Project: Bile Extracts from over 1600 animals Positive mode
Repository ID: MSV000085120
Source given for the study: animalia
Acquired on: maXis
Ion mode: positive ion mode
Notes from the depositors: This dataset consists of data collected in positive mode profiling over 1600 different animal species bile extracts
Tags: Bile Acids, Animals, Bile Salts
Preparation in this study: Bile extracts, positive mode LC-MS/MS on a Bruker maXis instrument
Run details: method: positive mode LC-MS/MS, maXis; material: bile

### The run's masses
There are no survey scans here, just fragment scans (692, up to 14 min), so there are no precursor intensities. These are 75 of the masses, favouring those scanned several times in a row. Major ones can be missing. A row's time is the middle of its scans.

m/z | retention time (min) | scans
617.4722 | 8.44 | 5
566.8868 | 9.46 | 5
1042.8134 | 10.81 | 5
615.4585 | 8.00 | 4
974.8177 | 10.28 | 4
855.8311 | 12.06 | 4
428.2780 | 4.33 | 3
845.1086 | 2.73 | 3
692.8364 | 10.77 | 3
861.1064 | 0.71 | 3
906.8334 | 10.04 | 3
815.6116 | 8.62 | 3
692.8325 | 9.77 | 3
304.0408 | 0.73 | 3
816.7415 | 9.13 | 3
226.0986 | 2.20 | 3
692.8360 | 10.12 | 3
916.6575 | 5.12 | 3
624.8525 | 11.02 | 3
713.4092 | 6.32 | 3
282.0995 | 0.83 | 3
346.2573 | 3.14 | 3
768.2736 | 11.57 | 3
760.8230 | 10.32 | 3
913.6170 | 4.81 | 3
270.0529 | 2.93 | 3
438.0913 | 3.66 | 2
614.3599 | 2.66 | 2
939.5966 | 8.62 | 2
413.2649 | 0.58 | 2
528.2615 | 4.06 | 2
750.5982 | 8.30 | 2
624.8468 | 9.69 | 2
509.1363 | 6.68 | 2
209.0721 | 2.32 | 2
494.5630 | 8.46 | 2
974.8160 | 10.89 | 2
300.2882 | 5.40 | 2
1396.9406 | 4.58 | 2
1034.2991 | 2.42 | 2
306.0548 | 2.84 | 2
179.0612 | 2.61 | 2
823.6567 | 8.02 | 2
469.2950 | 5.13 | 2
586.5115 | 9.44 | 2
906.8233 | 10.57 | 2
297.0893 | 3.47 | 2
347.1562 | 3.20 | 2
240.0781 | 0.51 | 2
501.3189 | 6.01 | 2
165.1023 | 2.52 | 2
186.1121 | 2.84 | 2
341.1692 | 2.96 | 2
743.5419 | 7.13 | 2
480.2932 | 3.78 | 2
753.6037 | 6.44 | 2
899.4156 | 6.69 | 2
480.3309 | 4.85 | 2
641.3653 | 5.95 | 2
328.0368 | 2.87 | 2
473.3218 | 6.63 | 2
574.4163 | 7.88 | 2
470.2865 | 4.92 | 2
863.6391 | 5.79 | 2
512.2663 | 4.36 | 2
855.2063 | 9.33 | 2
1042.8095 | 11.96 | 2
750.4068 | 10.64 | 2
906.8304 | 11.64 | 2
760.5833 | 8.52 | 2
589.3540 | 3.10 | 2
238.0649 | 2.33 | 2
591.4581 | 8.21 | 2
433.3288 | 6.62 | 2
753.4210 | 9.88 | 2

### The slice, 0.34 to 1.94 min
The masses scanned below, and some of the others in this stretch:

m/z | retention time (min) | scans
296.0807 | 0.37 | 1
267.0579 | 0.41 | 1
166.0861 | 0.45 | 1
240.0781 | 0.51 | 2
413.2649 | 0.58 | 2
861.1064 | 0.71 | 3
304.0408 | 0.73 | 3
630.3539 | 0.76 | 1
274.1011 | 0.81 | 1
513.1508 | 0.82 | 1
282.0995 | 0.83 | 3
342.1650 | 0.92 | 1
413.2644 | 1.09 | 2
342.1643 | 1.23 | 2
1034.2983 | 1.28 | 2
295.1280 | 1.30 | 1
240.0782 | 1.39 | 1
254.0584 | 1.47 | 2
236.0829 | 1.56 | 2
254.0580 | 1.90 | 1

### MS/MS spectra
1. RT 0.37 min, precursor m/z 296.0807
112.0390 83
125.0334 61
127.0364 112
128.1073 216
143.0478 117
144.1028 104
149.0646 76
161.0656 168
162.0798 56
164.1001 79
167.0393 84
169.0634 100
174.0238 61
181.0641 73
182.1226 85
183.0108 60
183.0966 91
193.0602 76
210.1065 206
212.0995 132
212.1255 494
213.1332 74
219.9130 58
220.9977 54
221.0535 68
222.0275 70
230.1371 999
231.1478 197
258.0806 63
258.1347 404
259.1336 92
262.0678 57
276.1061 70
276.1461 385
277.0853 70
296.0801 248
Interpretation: Best ion formula, uncertain: C11H14N5O3S+. Another ion of the same compound would help confirm this. Much of the strong signal is not assigned to this ion.

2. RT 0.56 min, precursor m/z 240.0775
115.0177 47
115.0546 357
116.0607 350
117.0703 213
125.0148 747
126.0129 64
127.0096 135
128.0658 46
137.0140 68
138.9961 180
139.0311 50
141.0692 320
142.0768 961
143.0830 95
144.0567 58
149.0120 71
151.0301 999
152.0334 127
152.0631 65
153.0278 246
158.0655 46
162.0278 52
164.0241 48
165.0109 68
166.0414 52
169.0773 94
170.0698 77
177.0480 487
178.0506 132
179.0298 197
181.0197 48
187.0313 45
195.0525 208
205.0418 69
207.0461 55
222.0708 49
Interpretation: Composition C12H15ClNO2+; not identified further. Estimated probability 0.99. Class: Benzene and substituted derivatives.
Peaks:
  205.0418 C12H10ClO+ (H2O + NH3 lost)
  187.0313 C12H8Cl+ (2 H2O + NH3 lost)
  177.0480 C11H10Cl+ (CH5NO2 lost)
  169.0773 C10H14Cl+ (C2HNO2 lost)
  166.0414 C9H9ClN+ (C3H6O2 lost)
  165.0109 C9H6ClO+ (C3H9NO lost)
  164.0241 C9H7ClN+ (C3H8O2 lost)
  151.0301 C9H8Cl+ (C3H7NO2 lost)
  144.0567 C7H11ClN+ (C5H4O2 lost)
  141.0692 C11H9+
  139.0311 C8H8Cl+ (C4H7NO2 lost)
  137.0140 C8H6Cl+ (C4H9NO2 lost)
  125.0148 C7H6Cl+ (C5H9NO2 lost)
  117.0703 C9H9+ (C3H6ClNO2 lost)
  115.0546 C9H7+ (C3H8ClNO2 lost)

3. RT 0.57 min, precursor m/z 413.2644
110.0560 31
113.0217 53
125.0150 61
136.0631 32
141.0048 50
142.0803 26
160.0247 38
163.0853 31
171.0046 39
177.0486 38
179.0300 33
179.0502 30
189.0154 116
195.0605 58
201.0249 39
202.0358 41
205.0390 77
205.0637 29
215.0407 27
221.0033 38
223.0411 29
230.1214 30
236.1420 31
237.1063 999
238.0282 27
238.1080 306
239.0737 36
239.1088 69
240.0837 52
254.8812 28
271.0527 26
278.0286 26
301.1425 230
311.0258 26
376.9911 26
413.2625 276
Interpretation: Composition C24H38NaO4+; not identified further. Another ion of the same compound would help confirm this. Much of the strong signal is not assigned to this ion.

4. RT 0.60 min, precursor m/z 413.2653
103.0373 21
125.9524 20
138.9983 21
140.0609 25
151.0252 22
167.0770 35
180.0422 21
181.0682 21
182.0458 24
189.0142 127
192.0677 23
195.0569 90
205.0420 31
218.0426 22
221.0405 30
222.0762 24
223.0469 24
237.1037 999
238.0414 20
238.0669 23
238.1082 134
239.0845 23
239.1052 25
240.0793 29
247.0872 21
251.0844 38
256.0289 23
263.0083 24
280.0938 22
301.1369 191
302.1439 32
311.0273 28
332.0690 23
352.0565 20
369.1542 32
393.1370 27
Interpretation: Composition C24H38NaO4+; not identified further. Another ion of the same compound would help confirm this. Much of the strong signal is not assigned to this ion.

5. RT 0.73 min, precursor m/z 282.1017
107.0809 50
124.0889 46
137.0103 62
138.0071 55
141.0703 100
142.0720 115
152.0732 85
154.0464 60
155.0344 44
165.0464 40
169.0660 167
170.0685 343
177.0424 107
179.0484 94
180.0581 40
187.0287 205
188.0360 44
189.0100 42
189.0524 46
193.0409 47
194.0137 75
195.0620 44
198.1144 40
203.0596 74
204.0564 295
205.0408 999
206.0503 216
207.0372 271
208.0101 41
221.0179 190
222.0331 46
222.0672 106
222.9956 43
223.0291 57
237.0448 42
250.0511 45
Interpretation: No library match. Formula: undetermined. Neutral losses: C6H6 to 204.0564.

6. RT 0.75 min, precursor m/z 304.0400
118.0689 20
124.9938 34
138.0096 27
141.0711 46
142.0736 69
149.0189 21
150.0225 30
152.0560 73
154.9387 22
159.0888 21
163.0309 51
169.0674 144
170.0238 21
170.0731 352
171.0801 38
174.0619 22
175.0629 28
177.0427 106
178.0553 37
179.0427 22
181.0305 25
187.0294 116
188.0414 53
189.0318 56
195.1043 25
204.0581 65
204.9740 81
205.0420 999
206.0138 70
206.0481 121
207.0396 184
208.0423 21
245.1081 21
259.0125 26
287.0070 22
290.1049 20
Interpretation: Likely calcium adduct ion: CaC17H12O3+. Estimated probability 0.53.

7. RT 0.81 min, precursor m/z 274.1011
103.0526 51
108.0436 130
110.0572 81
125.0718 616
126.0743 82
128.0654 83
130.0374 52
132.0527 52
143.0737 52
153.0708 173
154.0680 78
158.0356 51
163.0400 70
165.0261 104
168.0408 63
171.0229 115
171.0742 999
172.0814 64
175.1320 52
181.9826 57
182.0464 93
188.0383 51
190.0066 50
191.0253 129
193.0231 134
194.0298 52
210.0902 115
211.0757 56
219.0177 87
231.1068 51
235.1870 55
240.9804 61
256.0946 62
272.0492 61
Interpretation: Best ion formula, uncertain: C10H16N3O6+. Estimated probability 0.56.
Peaks:
  256.0946 C10H14N3O5+ (H2O lost)
  193.0231 C8H5N2O4+
  182.0464 C8H8NO4+ (C2H8N2O2 lost)
  171.0742 C7H11N2O3+ (C3H5NO3 lost)
  168.0408 C6H6N3O3+ (C4H10O3 lost)
  163.0400 C9H7O3+
  125.0718 C6H9N2O+ (C4H7NO5 lost)
  108.0436 C6H6NO+ (C4H10N2O5 lost)
  103.0526 C8H7+ (C2H9N3O6 lost)

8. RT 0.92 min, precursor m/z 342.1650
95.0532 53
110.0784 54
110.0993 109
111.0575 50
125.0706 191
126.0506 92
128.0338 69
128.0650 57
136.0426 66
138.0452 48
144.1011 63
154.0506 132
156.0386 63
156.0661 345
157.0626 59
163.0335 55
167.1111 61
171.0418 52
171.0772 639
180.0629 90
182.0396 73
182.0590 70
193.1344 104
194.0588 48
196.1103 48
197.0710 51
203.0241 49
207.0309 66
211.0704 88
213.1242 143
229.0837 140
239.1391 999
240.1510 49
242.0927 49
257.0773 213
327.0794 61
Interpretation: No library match. Candidate ion formulas, none certain: C15H24N3O6+, score 0.18. Neutral losses: C5H7NO3 to 213.1242.

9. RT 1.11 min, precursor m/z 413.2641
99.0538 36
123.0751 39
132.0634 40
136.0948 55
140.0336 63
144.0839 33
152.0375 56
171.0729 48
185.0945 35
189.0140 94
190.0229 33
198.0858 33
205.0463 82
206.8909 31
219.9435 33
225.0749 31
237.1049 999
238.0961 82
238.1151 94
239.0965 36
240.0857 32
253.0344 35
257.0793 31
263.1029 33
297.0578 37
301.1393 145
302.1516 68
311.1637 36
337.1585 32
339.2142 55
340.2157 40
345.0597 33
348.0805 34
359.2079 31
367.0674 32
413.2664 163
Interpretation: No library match. Candidate ion formulas, none certain: C21H37N2O6+, score 0.21. By mass alone: 136.0948 C5H14NO3+.

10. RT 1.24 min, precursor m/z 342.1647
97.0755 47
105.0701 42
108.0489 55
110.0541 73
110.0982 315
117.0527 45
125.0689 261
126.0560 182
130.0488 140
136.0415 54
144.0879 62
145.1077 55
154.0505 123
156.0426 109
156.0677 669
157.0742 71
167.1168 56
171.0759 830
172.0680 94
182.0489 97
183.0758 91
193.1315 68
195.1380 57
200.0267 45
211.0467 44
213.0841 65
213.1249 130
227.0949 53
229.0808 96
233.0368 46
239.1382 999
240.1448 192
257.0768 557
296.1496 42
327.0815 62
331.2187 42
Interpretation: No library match. Candidate ion formulas, none certain: C15H24N3O6+, score 0.10. Neutral losses: C5H7NO3 to 213.1249.

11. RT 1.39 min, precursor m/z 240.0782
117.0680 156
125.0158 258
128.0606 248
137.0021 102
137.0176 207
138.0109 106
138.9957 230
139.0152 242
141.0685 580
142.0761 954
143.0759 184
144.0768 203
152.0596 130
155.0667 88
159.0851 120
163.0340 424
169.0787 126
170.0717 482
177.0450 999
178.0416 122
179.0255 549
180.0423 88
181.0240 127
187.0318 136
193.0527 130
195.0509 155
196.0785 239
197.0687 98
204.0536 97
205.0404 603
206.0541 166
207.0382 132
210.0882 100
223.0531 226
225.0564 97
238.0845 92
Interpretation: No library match. Candidate ion formulas, none certain: C12H15ClNO2+, score 0.52. The first would be C12H14ClNO2 as [M+H]+. If C12H15ClNO2+: peaks explained: 223.0531 C12H12ClO2+, 205.0404 C12H10ClO+, 187.0318 C12H8Cl+, 179.0255 C10H8ClO+, 178.0416 C10H9ClN+, 177.0450 C11H10Cl+, 170.0717 C9H13ClN+, 169.0787 C10H14Cl+, 141.0685 C11H9+, 138.9957 C7H4ClO+, 138.0109 C7H5ClN+, 125.0158 C7H6Cl+, 117.0680 C9H9+. Neutral losses: NH3 to 223.0531, H2O + NH3 to 205.0404.

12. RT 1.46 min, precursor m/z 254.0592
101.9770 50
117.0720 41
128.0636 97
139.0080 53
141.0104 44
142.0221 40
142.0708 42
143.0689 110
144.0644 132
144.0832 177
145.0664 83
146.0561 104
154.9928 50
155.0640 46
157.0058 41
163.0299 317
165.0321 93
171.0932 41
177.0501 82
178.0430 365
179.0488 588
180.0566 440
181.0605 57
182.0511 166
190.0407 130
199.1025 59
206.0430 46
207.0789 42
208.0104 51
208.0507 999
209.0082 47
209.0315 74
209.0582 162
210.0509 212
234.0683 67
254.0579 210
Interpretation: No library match. Candidate ion formulas, none certain: C11H13NO4P+, score 0.08.

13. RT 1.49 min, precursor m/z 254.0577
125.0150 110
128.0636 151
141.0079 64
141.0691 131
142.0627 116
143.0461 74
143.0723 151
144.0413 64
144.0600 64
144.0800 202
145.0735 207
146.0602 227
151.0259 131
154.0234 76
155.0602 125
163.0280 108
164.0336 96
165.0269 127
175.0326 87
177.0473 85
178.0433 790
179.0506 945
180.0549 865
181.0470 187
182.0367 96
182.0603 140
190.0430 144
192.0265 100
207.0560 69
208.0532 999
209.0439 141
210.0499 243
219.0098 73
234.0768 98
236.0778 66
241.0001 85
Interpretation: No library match. Candidate ion formulas, none certain: C11H13NO4P+, score 0.55; C12H13ClNO3+, score 0.15. The first would be C11H12NO4P as [M+H]+. If C11H13NO4P+: fragments: 146.0602 C9H8NO+, 144.0800 C10H10N+. Neutral losses: CH2O2 to 208.0532, CH2O2 + H2O to 190.0430, C5H7NO3 to 125.0150.

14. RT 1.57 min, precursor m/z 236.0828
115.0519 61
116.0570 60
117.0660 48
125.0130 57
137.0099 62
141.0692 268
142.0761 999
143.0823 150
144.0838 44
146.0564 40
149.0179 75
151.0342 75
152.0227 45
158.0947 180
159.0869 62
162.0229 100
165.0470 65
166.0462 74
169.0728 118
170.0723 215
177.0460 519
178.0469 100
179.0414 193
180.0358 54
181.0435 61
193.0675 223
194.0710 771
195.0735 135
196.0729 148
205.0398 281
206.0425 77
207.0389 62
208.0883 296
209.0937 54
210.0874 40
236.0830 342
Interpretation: Composition C13H15ClNO+; not identified further. Estimated probability 0.96.
Peaks:
  236.0830 C13H15ClNO+ precursor
  208.0883 C12H15ClN+ (CO lost)
  205.0398 C12H10ClO+ (CH5N lost)
  194.0710 C11H13ClN+ (C2H2O lost)
  177.0460 C11H10Cl+ (C2H5NO lost)
  170.0723 C9H13ClN+ (C4H2O lost)
  165.0470 C10H10Cl+ (C3H5NO lost)
  158.0947 C11H12N+ (C2H3ClO lost)
  141.0692 C11H9+ (C2H6ClNO lost)

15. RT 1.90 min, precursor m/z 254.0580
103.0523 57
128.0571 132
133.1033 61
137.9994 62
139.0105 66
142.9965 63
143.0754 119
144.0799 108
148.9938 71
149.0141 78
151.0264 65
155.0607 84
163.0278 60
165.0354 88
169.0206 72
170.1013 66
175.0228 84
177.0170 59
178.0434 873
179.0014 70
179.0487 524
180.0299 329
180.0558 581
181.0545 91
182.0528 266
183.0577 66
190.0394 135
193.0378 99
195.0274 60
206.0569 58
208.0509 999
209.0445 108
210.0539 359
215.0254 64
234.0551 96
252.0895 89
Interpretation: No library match. Formula: undetermined. Neutral losses: CH2O2 to 208.0509, C2H2O3 to 180.0558.

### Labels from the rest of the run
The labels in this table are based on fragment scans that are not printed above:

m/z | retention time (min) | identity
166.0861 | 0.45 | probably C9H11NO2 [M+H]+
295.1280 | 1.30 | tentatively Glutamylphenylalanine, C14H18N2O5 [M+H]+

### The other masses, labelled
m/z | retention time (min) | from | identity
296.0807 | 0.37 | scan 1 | tentatively C11H14N5O3S+ (the spectrum may be mixed)
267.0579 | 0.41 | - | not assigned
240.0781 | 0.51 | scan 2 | C12H15ClNO2+
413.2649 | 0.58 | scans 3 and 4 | probably C24H38NaO4+ (the spectrum may be mixed)
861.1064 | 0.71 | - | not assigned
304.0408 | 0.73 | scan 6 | probably a calcium adduct ion
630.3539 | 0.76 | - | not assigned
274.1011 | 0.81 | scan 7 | tentatively C10H16N3O6+
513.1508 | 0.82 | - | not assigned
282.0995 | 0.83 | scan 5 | not assigned
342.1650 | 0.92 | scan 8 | not assigned
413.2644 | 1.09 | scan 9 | not assigned
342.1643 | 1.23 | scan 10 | not assigned
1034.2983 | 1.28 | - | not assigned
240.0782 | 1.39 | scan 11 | not assigned
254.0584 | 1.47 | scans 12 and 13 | not assigned
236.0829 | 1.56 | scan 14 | C13H15ClNO+
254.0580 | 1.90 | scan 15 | not assigned